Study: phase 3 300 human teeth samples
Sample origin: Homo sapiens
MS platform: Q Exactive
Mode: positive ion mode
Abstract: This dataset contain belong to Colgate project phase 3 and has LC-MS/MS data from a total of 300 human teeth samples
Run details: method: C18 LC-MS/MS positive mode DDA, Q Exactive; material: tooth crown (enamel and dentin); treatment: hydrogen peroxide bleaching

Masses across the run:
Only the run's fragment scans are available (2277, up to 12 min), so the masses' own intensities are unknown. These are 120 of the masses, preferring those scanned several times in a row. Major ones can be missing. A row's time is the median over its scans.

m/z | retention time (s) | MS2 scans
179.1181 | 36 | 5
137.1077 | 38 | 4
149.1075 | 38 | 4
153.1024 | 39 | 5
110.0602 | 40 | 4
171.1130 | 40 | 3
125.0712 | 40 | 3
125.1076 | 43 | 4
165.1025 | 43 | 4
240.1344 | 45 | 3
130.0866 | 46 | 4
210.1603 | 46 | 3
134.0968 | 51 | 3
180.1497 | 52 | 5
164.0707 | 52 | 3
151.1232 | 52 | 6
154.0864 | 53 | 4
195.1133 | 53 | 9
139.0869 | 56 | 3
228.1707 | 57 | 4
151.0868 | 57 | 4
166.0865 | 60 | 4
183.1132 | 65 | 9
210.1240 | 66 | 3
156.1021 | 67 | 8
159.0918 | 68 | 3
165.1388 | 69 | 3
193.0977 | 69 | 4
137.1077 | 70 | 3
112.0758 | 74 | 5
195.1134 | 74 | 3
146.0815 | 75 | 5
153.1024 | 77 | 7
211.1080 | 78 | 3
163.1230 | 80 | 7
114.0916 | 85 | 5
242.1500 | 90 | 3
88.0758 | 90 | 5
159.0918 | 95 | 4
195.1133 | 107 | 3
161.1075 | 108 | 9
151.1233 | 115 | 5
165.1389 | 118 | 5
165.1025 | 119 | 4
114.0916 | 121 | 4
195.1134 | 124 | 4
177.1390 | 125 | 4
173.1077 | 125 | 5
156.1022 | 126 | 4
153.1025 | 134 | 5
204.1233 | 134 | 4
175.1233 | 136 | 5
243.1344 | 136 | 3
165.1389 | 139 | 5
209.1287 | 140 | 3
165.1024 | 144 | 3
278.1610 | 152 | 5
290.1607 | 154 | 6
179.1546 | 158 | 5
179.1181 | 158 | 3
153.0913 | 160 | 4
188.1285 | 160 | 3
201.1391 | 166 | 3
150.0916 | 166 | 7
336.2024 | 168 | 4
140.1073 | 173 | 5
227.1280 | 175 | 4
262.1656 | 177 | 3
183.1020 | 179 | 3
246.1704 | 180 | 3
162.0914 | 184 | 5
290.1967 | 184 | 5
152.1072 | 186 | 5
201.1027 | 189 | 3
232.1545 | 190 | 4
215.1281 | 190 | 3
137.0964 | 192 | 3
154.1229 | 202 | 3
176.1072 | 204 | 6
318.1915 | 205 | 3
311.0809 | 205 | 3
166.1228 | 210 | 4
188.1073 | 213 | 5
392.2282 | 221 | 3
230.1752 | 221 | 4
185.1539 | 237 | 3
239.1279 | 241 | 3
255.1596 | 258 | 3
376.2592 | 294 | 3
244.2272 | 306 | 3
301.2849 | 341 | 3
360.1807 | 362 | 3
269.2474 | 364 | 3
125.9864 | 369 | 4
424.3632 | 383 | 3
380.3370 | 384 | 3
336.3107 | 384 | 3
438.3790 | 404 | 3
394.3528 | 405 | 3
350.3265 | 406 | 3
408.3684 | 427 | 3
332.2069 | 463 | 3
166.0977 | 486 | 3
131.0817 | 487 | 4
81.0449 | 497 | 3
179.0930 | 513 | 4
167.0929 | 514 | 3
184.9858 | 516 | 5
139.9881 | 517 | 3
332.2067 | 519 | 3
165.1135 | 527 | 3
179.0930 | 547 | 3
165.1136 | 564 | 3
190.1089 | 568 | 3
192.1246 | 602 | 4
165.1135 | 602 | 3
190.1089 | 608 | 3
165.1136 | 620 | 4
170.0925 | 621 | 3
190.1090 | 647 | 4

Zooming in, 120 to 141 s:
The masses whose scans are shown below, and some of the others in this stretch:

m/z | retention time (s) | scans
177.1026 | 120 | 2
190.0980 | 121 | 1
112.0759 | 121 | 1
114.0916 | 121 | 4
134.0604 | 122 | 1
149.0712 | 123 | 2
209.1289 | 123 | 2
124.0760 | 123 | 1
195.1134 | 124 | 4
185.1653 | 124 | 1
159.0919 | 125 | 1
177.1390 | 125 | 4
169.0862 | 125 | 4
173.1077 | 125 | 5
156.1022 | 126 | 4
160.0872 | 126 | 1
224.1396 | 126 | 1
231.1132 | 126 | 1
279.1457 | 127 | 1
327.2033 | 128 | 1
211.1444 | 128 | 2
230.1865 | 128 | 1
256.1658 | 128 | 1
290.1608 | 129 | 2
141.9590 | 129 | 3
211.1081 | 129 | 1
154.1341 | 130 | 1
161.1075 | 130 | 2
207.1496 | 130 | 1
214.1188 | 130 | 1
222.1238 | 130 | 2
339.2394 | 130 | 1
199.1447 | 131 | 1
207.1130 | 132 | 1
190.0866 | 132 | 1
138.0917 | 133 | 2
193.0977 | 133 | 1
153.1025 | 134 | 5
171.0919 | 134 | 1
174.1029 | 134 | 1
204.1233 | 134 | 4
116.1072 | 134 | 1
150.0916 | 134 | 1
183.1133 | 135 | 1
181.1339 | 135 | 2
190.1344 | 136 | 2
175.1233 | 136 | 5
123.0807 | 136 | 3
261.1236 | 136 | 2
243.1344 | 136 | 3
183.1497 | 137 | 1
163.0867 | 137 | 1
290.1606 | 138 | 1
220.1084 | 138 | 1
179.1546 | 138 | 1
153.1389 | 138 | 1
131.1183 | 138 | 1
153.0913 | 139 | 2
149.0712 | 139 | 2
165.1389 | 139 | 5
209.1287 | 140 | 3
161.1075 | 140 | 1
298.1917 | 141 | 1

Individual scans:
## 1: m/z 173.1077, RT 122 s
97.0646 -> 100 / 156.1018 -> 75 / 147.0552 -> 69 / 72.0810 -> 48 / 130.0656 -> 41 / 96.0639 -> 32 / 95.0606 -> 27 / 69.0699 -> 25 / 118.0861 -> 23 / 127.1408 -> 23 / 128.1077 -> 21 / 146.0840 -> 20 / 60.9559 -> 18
The ion is C11H13N2+. A better scan would help confirm this. Much of the strong signal is not assigned to this ion.

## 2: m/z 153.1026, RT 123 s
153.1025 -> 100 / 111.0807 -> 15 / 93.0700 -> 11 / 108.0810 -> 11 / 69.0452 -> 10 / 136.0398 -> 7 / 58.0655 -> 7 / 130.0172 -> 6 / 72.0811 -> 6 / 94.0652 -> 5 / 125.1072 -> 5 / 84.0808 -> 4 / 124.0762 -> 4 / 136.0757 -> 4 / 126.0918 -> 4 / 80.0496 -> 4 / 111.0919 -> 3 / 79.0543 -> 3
Likely formula C8H12N2O ([M+H]+, ion C8H13N2O+).
Assigned peaks:
- 58.0655 C3H8N+ (loss of C5H5NO)
- 69.0452 C3H5N2+ (loss of C5H8O)
- 72.0811 C4H10N+ (loss of C4H3NO)
- 79.0543 C6H7+ (loss of C2H6N2O)
- 80.0496 C5H6N+ (loss of C3H7NO)
- 84.0808 C5H10N+ (loss of C3H3NO)
- 93.0700 C7H9+ (loss of CH4N2O)
- 94.0652 C6H8N+ (loss of C2H5NO)
- 108.0810 C7H10N+ (loss of CH3NO)
- 111.0807 C7H11O+ (loss of CH2N2)
- 111.0919 C6H11N2+ (loss of C2H2O)
- 124.0762 C7H10NO+ (loss of CH3N)
- 125.1072 C7H13N2+ (loss of CO)
- 126.0918 C7H12NO+ (loss of HCN)
- 136.0757 C8H10NO+ (loss of NH3)
- 153.1025 C8H13N2O+ precursor

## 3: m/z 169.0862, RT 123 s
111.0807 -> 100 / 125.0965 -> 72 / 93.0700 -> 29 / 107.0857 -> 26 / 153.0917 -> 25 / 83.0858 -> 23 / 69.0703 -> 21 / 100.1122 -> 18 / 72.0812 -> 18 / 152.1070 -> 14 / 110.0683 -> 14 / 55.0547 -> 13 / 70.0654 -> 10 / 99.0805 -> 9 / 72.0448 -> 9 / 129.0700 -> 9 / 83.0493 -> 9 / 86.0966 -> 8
Mass differences fit CO2 to 125.0965, C3H2O3 to 83.0858. Small ions: 153.0917 C9H13O2+, 125.0965 C8H13O+, 111.0807 C7H11O+, 107.0857 C8H11+, 99.0805 C6H11O+, 93.0700 C7H9+, 83.0858 C6H11+, 83.0493 C5H7O+, 69.0703 C5H9+, 55.0547 C4H7+.

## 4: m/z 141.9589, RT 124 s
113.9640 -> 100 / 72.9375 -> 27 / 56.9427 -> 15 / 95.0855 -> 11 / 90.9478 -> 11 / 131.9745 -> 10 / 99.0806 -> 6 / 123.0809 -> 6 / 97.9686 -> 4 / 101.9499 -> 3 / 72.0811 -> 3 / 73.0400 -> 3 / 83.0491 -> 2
Reads as iron adduct ion (FeC3H4NO2+).

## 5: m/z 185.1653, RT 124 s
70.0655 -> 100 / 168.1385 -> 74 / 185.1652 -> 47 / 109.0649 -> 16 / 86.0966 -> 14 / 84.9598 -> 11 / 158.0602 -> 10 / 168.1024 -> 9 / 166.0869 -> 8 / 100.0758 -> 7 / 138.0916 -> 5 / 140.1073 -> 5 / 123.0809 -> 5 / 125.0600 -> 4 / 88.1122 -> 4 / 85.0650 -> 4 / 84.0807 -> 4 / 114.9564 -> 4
The ion is C10H21N2O+.
Assigned peaks:
- 70.0655 C4H8N+
- 86.0966 C5H12N+ (loss of C5H9NO)
- 100.0758 C5H10NO+ (loss of C5H11N)
- 140.1073 C8H14NO+ (loss of C2H7N)
- 168.1385 C10H18NO+ (loss of NH3)
- 185.1652 C10H21N2O+ precursor

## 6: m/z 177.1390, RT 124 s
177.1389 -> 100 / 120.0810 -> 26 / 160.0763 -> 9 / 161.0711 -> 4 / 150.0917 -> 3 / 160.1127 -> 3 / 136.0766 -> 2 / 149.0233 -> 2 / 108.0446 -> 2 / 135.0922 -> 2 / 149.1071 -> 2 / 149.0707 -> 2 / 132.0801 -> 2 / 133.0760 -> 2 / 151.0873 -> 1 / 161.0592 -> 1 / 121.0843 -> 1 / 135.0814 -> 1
Likely formula C11H16N2 ([M+H]+, ion C11H17N2+). A better scan would help confirm this.
Assigned peaks:
- 120.0810 C8H10N+ (loss of C3H7N)
- 132.0801 C9H10N+ (loss of C2H7N)
- 133.0760 C8H9N2+ (loss of C3H8)
- 135.0922 C8H11N2+ (loss of C3H6)
- 149.1071 C9H13N2+ (loss of C2H4)
- 160.1127 C11H14N+ (loss of NH3)
- 177.1389 C11H17N2+ precursor

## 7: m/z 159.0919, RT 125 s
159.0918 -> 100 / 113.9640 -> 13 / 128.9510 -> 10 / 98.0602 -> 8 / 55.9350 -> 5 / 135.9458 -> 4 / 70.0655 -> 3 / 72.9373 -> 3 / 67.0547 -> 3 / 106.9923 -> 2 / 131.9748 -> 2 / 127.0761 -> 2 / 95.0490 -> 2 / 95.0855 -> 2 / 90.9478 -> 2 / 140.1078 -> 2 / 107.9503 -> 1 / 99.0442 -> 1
Best ion formula, uncertain: C10H11N2+. A better scan would help confirm this.

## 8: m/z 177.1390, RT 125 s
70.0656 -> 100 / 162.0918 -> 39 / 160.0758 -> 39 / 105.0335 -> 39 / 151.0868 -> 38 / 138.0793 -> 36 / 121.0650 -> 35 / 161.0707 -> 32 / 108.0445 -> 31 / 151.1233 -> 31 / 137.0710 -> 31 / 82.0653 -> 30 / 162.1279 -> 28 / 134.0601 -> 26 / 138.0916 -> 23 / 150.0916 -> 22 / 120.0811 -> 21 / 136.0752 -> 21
Best ion formula, uncertain: C11H17N2+. A better scan would help confirm this. Much of the strong signal is not assigned to this ion.

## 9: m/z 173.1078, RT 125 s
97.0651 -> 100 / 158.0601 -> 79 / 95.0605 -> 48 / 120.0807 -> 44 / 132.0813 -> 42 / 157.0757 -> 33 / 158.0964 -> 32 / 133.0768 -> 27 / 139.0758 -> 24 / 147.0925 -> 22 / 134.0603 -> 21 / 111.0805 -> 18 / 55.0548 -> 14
Best ion formula, uncertain: C11H13N2+. A better scan would help confirm this.

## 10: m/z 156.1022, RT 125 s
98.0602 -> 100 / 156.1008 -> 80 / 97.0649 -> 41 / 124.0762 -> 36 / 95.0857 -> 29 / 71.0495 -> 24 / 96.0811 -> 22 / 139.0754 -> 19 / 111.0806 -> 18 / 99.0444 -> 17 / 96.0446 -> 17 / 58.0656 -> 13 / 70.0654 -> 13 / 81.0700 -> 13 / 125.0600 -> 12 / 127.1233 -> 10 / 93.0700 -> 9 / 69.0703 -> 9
The ion is C8H14NO2+.
Assigned peaks:
- 58.0656 C3H8N+ (loss of C5H6O2)
- 69.0703 C5H9+ (loss of C3H5NO2)
- 70.0654 C4H8N+ (loss of C4H6O2)
- 71.0495 C4H7O+ (loss of C4H7NO)
- 81.0700 C6H9+ (loss of C2H5NO2)
- 93.0700 C7H9+ (loss of CH5NO2)
- 95.0857 C7H11+ (loss of CH3NO2)
- 96.0446 C5H6NO+ (loss of C3H8O)
- 96.0811 C6H10N+ (loss of C2H4O2)
- 97.0649 C6H9O+ (loss of C2H5NO)
- 98.0602 C5H8NO+ (loss of C3H6O)
- 99.0444 C5H7O2+ (loss of C3H7N)
- 111.0806 C7H11O+ (loss of CH3NO)
- 124.0762 C7H10NO+ (loss of CH4O)
- 125.0600 C7H9O2+ (loss of CH5N)
- 139.0754 C8H11O2+ (loss of NH3)
- 156.1008 C8H14NO2+ precursor

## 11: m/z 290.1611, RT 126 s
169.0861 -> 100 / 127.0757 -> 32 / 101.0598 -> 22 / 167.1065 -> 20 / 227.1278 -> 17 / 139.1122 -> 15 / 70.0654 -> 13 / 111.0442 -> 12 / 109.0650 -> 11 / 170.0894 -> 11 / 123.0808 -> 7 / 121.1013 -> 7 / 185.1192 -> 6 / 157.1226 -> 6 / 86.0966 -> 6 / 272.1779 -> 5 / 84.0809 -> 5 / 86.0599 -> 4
Likely formula C13H20O6 ([M+NH4]+, ion C13H24NO6+).
Ranked candidates for C13H20O6 [M+NH4]+:
- 5% 6,8-dioxotridecanedioic acid, O=C(O)CCCCC(=O)CC(=O)CCCCC(=O)O
- 3% CCC1CC(=O)OC(C)CC(=O)OC(C)CC(=O)O1
- 3% CC(C)(CC(=O)CC(=O)CC(C)(C)C(=O)O)C(=O)O (in silico)
- 89% not listed
Assigned peaks:
- 101.0598 C5H9O2+
- 109.0650 C7H9O+
- 111.0442 C6H7O2+
- 121.1013 C9H13+
- 123.0808 C8H11O+
- 127.0757 C7H11O2+
- 139.1122 C9H15O+
- 157.1226 C9H17O2+
- 167.1065 C10H15O2+
- 169.0861 C9H13O3+
- 227.1278 C12H19O4+ (loss of CH5NO2)

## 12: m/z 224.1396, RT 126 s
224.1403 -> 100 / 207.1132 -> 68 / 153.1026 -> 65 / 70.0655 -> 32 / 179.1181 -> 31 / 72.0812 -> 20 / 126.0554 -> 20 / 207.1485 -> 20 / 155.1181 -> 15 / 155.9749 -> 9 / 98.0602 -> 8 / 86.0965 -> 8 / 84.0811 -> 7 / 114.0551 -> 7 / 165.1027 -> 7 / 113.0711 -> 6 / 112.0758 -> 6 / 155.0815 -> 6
Likely formula C11H17N3O2 ([M+H]+, ion C11H18N3O2+).
Assigned peaks:
- 70.0655 C4H8N+
- 72.0812 C4H10N+
- 84.0811 C5H10N+
- 86.0965 C5H12N+
- 98.0602 C5H8NO+
- 112.0758 C6H10NO+
- 113.0711 C5H9N2O+
- 114.0551 C5H8NO2+
- 126.0554 C6H8NO2+ (loss of C5H10N2)
- 153.1026 C8H13N2O+ (loss of C3H5NO)
- 155.0815 C7H11N2O2+ (loss of C4H7N)
- 155.1181 C8H15N2O+ (loss of C3H3NO)
- 165.1027 C9H13N2O+ (loss of C2H5NO)
- 179.1181 C10H15N2O+ (loss of CH3NO)
- 207.1132 C11H15N2O2+ (loss of NH3)
- 224.1403 C11H18N3O2+ precursor

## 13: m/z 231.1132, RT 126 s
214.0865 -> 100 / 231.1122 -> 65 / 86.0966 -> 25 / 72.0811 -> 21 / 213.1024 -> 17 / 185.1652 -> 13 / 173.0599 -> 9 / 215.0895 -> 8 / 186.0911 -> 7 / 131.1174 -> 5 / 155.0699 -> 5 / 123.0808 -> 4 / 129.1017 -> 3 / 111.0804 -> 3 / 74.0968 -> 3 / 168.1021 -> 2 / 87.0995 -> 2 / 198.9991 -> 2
The ion is C13H15N2O2+.
Assigned peaks:
- 72.0811 C4H10N+
- 123.0808 C8H11O+
- 173.0599 C11H9O2+ (loss of C2H6N2)
- 186.0911 C12H12NO+ (loss of CH3NO)
- 213.1024 C13H13N2O+ (loss of H2O)
- 214.0865 C13H12NO2+ (loss of NH3)
- 231.1122 C13H15N2O2+ precursor

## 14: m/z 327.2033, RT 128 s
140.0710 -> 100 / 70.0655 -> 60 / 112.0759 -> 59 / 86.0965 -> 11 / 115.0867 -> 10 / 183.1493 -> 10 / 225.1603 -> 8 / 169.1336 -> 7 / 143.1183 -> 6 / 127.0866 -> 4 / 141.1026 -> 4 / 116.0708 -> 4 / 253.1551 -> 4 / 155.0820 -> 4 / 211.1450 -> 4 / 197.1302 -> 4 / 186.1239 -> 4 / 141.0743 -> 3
Likely formula C15H26N4O4 ([M+H]+, ion C15H27N4O4+). Likely class: Polypeptides.
Assigned peaks:
- 70.0655 C4H8N+
- 86.0965 C5H12N+
- 112.0759 C6H10NO+
- 115.0867 C5H11N2O+
- 140.0710 C7H10NO2+
- 143.1183 C7H15N2O+
- 169.1336 C9H17N2O+
- 183.1493 C10H19N2O+
- 225.1603 C12H21N2O2+

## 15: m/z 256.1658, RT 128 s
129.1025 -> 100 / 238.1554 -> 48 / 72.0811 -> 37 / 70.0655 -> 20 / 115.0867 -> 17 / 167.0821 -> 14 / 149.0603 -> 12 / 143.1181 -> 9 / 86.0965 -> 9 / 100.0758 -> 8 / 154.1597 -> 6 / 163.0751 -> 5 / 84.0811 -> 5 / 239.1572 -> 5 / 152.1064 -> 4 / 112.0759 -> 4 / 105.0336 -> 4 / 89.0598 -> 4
Likely formula C12H21N3O3 ([M+H]+, ion C12H22N3O3+).
Assigned peaks:
- 70.0655 C4H8N+
- 72.0811 C4H10N+
- 84.0811 C5H10N+
- 86.0965 C5H12N+
- 100.0758 C5H10NO+
- 115.0867 C5H11N2O+
- 129.1025 C6H13N2O+
- 143.1181 C7H15N2O+
- 149.0603 C9H9O2+
- 152.1064 C9H14NO+
- 154.1597 C10H20N+
- 163.0751 C10H11O2+
- 167.0821 C8H11N2O2+ (loss of C4H11NO)
- 238.1554 C12H20N3O2+ (loss of H2O)

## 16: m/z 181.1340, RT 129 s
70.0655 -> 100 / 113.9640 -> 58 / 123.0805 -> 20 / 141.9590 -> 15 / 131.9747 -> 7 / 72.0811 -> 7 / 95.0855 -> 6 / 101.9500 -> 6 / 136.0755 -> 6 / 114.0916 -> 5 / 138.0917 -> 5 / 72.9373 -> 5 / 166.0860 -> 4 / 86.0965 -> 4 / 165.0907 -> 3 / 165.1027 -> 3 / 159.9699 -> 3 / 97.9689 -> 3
Best ion formula, uncertain: C10H17N2O+.
Assigned peaks:
- 70.0655 C4H8N+
- 72.0811 C4H10N+
- 86.0965 C5H12N+ (loss of C5H5NO)
- 95.0855 C7H11+ (loss of C3H6N2O)
- 114.0916 C6H12NO+ (loss of C4H5N)
- 123.0805 C8H11O+ (loss of C2H6N2)
- 136.0755 C8H10NO+ (loss of C2H7N)
- 138.0917 C8H12NO+ (loss of C2H5N)

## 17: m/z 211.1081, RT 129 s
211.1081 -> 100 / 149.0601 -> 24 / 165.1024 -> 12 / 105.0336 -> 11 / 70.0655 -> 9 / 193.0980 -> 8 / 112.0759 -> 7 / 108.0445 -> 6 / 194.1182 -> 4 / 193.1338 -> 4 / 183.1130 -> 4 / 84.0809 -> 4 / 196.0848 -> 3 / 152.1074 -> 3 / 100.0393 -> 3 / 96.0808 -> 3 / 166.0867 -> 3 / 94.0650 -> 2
Likely formula C10H14N2O3 ([M+H]+, ion C10H15N2O3+).
Assigned peaks:
- 70.0655 C4H8N+
- 84.0809 C5H10N+
- 94.0650 C6H8N+
- 96.0808 C6H10N+
- 100.0393 C4H6NO2+
- 105.0336 C7H5O+
- 108.0445 C6H6NO+
- 112.0759 C6H10NO+ (loss of C4H5NO2)
- 149.0601 C9H9O2+ (loss of CH6N2O)
- 152.1074 C9H14NO+ (loss of CHNO2)
- 165.1024 C9H13N2O+ (loss of CH2O2)
- 166.0867 C9H12NO2+ (loss of CH3NO)
- 183.1130 C9H15N2O2+ (loss of CO)
- 193.0980 C10H13N2O2+ (loss of H2O)
- 196.0848 C9H12N2O3+•
- 211.1081 C10H15N2O3+ precursor

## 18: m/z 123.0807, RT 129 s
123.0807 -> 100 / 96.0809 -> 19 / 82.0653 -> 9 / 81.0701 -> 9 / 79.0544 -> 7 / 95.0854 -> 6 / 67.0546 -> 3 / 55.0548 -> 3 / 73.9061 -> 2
Likely formula C8H10O ([M+H]+, ion C8H11O+).

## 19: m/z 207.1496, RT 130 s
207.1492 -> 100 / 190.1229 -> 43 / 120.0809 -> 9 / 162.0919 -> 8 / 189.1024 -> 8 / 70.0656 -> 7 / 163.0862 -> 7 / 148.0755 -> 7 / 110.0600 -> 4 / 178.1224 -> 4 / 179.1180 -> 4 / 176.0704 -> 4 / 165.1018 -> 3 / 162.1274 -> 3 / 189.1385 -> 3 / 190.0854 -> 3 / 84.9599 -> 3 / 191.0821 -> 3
The ion is C12H19N2O+.
Assigned peaks:
- 70.0656 C4H8N+
- 110.0600 C6H8NO+ (loss of C6H11N)
- 120.0809 C8H10N+ (loss of C4H9NO)
- 148.0755 C9H10NO+ (loss of C3H9N)
- 162.0919 C10H12NO+ (loss of C2H7N)
- 162.1274 C11H16N+ (loss of CH3NO)
- 163.0862 C9H11N2O+ (loss of C3H8)
- 165.1018 C9H13N2O+ (loss of C3H6)
- 178.1224 C11H16NO+ (loss of CH3N)
- 179.1180 C10H15N2O+ (loss of C2H4)
- 189.1385 C12H17N2+ (loss of H2O)
- 190.1229 C12H16NO+ (loss of NH3)
- 207.1492 C12H19N2O+ precursor

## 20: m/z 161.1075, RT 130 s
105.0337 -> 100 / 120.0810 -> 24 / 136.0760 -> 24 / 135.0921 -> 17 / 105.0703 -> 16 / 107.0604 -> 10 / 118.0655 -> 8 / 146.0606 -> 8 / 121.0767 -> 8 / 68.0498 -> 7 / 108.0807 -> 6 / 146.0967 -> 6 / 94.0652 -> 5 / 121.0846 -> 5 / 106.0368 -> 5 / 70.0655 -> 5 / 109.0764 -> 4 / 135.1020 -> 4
Best ion formula, uncertain: C10H13N2+. Much of the strong signal is not assigned to this ion.

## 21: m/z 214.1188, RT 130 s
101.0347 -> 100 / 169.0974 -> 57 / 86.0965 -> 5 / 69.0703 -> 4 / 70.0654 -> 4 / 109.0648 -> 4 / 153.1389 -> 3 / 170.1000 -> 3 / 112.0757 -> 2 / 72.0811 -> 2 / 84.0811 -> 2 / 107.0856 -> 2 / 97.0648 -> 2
Likely formula C9H15N3O3 ([M+H]+, ion C9H16N3O3+). Likely class: Carboxylic acids and derivatives.
Assigned peaks:
- 69.0703 C5H9+
- 86.0965 C5H12N+
- 101.0347 C3H5N2O2+
- 169.0974 C8H13N2O2+ (loss of CH3NO)

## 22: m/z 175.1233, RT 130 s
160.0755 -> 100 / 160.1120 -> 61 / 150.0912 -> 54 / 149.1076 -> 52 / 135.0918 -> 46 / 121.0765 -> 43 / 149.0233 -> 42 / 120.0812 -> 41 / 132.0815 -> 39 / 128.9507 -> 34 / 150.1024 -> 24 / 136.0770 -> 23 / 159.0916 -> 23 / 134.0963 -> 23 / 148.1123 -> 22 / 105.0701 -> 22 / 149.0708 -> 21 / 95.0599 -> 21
The ion is C11H15N2+.

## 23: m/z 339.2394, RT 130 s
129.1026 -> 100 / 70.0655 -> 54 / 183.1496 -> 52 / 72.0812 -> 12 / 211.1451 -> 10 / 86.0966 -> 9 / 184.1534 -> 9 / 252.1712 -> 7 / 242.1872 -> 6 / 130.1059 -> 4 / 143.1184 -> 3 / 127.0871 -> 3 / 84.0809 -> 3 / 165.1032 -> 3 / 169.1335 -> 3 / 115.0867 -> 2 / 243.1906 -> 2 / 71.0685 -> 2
Likely formula C17H30N4O3 ([M+H]+, ion C17H31N4O3+).
Assigned peaks:
- 70.0655 C4H8N+
- 72.0812 C4H10N+
- 86.0966 C5H12N+
- 129.1026 C6H13N2O+
- 183.1496 C10H19N2O+
- 211.1451 C11H19N2O2+
- 242.1872 C12H24N3O2+ (loss of C5H7NO)
- 252.1712 C13H22N3O2+ (loss of C4H9NO)

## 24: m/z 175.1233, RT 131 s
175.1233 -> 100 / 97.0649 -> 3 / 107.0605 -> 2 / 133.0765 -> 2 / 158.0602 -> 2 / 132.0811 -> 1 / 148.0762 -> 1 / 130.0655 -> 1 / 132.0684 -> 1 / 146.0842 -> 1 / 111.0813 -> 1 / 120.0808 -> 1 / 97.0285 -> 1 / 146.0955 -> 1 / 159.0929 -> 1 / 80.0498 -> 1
Best ion formula, uncertain: C11H15N2+.
Ranked candidates for C11H14N2 [M+H]+:
- 11% 1,9-diazatricyclo[6.4.1.04,13]trideca-4(13),5,7-triene, c1cc2c3c(c1)NCCCN3CC2
- 6% spiro[1,3-dihydrobenzimidazole-2,1'-cyclopentane], c1ccc2c(c1)NC1(CCCC1)N2
- 4% 2-methyl-1,2,3,5,6,7-hexahydropyrrolo[2,3-f]indole, CC1Cc2cc3c(cc2N1)CCN3
- 4% spiro[1,2-dihydropyrrolo[3,2-b]pyridine-3,1'-cyclopentane], c1cnc2c(c1)NCC21CCCC1
- 75% not listed
Assigned peaks:
- 80.0498 C5H6N+ (loss of C6H9N)
- 107.0605 C6H7N2+ (loss of C5H8)
- 120.0808 C8H10N+ (loss of C3H5N)
- 130.0655 C9H8N+ (loss of C2H7N)
- 132.0684 C8H8N2+•
- 132.0811 C9H10N+ (loss of C2H5N)
- 133.0765 C8H9N2+ (loss of C3H6)
- 146.0842 C9H10N2+•
- 159.0929 C10H11N2+ (loss of CH4)
- 175.1233 C11H15N2+ precursor

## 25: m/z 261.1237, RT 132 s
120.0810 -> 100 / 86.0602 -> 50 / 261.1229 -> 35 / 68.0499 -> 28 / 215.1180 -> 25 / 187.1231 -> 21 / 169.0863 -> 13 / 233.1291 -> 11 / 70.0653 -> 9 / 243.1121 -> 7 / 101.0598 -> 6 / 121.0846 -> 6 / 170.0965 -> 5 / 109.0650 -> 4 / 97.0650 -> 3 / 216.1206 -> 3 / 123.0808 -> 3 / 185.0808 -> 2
Likely cyclo(-L-Phe-D-6-Hyp), O=C1C(Cc2ccccc2)N=C(O)C2(O)CCCN12 or a close isomer (C14H16N2O3, [M+H]+). Likely class: Carboxylic acids and derivatives.
Ranked candidates for C14H16N2O3 [M+H]+:
- 15% cyclo(-L-Phe-D-6-Hyp), O=C1C(Cc2ccccc2)N=C(O)C2(O)CCCN12
- 15% cyclo(Phe-4-Hyp), O=C1C(Cc2ccccc2)N=C(O)C2CC(O)CN12
- 8% 3S-hydroxylcyclo(S-Pro-S-Phe), O=C1NC(Cc2ccccc2)C(=O)N2C(O)CCC12
- 62% not listed
Assigned peaks:
- 68.0499 C4H6N+
- 70.0653 C4H8N+
- 86.0602 C4H8NO+
- 101.0598 C5H9O2+
- 109.0650 C7H9O+
- 120.0810 C8H10N+
- 169.0863 C9H13O3+ (loss of C5H4N2)
- 170.0965 C12H12N+ (loss of C2H5NO3)
- 187.1231 C12H15N2+ (loss of C2H2O3)
- 215.1180 C13H15N2O+ (loss of CH2O2)
- 233.1291 C13H17N2O2+ (loss of CO)
- 261.1229 C14H17N2O3+ precursor

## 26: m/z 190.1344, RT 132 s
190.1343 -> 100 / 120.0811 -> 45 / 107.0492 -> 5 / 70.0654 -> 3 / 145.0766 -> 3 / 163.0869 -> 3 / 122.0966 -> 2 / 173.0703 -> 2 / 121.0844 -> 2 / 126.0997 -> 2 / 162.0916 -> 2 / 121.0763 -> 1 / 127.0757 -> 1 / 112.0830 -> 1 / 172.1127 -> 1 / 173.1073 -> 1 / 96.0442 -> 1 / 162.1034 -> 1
Best ion formula, uncertain: C11H16N3+. A better scan would help confirm this.
Assigned peaks:
- 70.0654 C4H8N+
- 120.0811 C8H10N+ (loss of C3H6N2)
- 122.0966 C8H12N+ (loss of C3H4N2)
- 145.0766 C9H9N2+ (loss of C2H7N)
- 190.1343 C11H16N3+ precursor

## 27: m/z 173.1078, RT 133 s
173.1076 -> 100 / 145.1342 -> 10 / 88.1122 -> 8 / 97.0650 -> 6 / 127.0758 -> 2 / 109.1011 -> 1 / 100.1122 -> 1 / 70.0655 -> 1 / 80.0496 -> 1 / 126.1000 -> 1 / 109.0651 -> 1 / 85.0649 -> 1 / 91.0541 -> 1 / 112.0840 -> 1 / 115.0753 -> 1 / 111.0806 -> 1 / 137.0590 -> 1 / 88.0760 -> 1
The ion is C11H13N2+. A better scan would help confirm this.

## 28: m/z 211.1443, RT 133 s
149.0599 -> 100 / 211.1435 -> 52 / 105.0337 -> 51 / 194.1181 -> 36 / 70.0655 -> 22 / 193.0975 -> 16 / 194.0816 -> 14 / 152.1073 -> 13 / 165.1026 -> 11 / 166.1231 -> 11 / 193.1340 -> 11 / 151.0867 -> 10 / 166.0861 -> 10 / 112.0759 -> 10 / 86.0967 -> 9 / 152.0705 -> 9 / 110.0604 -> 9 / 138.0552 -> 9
Likely formula C11H18N2O2 ([M+H]+, ion C11H19N2O2+).
Assigned peaks:
- 70.0655 C4H8N+
- 86.0967 C5H12N+
- 105.0337 C7H5O+
- 110.0604 C6H8NO+
- 112.0759 C6H10NO+ (loss of C5H9NO)
- 138.0552 C7H8NO2+ (loss of C4H11N)
- 151.0867 C8H11N2O+ (loss of C3H8O)
- 152.0705 C8H10NO2+ (loss of C3H9N)
- 152.1073 C9H14NO+ (loss of C2H5NO)
- 165.1026 C9H13N2O+ (loss of C2H6O)
- 166.0861 C9H12NO2+ (loss of C2H7N)
- 166.1231 C10H16NO+ (loss of CH3NO)
- 193.1340 C11H17N2O+ (loss of H2O)
- 194.1181 C11H16NO2+ (loss of NH3)
- 211.1435 C11H19N2O2+ precursor

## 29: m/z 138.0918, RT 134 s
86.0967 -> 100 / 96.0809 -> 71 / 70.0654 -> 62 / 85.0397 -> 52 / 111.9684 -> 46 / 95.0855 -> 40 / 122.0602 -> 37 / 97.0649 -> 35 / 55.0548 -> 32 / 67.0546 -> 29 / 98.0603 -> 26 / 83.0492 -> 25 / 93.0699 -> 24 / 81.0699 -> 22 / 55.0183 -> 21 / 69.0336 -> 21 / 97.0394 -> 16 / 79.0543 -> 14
The ion is C8H12NO+.
Assigned peaks:
- 55.0183 C3H3O+ (loss of C5H9N)
- 55.0548 C4H7+ (loss of C4H5NO)
- 67.0546 C5H7+ (loss of C3H5NO)
- 69.0336 C4H5O+ (loss of C4H7N)
- 70.0654 C4H8N+ (loss of C4H4O)
- 79.0543 C6H7+ (loss of C2H5NO)
- 81.0699 C6H9+ (loss of C2H3NO)
- 83.0492 C5H7O+ (loss of C3H5N)
- 93.0699 C7H9+ (loss of CH3NO)
- 95.0855 C7H11+ (loss of HNCO)
- 96.0809 C6H10N+ (loss of C2H2O)
- 97.0649 C6H9O+ (loss of C2H3N)
- 98.0603 C5H8NO+ (loss of C3H4)
- 122.0602 C7H8NO+ (loss of CH4)

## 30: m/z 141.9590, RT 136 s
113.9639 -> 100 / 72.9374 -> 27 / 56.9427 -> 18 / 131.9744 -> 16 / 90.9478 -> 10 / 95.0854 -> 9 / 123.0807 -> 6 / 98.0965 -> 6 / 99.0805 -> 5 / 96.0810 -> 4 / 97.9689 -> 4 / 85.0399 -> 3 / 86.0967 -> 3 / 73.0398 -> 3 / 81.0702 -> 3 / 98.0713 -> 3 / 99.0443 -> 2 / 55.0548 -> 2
Reads as iron adduct ion (FeC3H4NO2+).

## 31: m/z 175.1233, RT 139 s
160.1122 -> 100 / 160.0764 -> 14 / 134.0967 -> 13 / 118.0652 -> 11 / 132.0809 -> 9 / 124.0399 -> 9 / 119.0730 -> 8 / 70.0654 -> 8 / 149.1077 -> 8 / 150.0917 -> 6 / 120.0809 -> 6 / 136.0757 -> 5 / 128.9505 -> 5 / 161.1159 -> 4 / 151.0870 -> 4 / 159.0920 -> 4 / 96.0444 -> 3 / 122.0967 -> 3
Best ion formula, uncertain: C11H15N2+.

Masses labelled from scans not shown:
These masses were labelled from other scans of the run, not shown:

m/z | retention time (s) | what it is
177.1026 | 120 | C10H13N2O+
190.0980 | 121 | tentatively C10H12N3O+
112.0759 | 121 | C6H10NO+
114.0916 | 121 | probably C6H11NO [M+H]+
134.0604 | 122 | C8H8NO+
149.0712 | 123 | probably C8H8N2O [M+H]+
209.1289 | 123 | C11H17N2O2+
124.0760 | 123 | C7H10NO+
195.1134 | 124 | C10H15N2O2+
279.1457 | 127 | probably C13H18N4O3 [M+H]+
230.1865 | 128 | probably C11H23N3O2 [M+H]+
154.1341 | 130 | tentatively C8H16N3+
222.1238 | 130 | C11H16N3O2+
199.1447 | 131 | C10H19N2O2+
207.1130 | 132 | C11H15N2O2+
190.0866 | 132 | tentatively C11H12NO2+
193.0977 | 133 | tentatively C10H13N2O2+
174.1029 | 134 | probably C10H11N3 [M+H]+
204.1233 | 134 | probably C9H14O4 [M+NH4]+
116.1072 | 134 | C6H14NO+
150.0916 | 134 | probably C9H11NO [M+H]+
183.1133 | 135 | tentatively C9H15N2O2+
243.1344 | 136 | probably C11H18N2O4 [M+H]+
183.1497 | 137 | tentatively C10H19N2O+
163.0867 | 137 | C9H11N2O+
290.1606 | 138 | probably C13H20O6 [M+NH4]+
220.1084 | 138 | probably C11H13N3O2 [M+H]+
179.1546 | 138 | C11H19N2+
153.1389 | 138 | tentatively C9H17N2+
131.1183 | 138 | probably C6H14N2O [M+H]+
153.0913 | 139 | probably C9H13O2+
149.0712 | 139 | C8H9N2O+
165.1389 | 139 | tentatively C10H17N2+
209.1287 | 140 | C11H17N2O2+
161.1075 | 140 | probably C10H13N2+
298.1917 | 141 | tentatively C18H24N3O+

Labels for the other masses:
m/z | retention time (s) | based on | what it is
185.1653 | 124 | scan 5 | C10H21N2O+
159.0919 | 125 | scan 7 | tentatively C10H11N2+
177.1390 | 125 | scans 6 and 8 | probably C11H16N2 [M+H]+
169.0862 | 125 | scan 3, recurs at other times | unknown (perhaps background, or a peak's tail)
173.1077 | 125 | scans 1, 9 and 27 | probably C11H13N2+ (the spectrum may be mixed)
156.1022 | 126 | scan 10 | C8H14NO2+
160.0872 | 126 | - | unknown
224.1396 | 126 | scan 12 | probably C11H17N3O2 [M+H]+
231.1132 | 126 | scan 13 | C13H15N2O2+
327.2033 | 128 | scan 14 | probably C15H26N4O4 [M+H]+
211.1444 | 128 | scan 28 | probably C11H18N2O2 [M+H]+
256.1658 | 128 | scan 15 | probably C12H21N3O3 [M+H]+
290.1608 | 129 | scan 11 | probably C13H20O6 [M+NH4]+
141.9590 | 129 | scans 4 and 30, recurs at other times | probably an iron adduct ion (perhaps background, or a peak's tail)
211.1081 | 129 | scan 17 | probably C10H14N2O3 [M+H]+
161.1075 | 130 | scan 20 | tentatively C10H13N2+ (the spectrum may be mixed)
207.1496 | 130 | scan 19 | C12H19N2O+
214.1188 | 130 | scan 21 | probably C9H15N3O3 [M+H]+
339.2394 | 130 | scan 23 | probably C17H30N4O3 [M+H]+
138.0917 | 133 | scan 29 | C8H12NO+
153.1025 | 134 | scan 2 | probably C8H12N2O [M+H]+
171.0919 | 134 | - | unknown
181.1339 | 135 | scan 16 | tentatively C10H17N2O+
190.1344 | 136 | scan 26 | tentatively C11H16N3+
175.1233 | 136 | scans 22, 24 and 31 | probably C11H15N2+
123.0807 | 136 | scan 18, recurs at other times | probably C8H10O [M+H]+ (perhaps background, or a peak's tail)
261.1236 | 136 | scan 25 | likely cyclo(-L-Phe-D-6-Hyp) or an isomer, C14H16N2O3 [M+H]+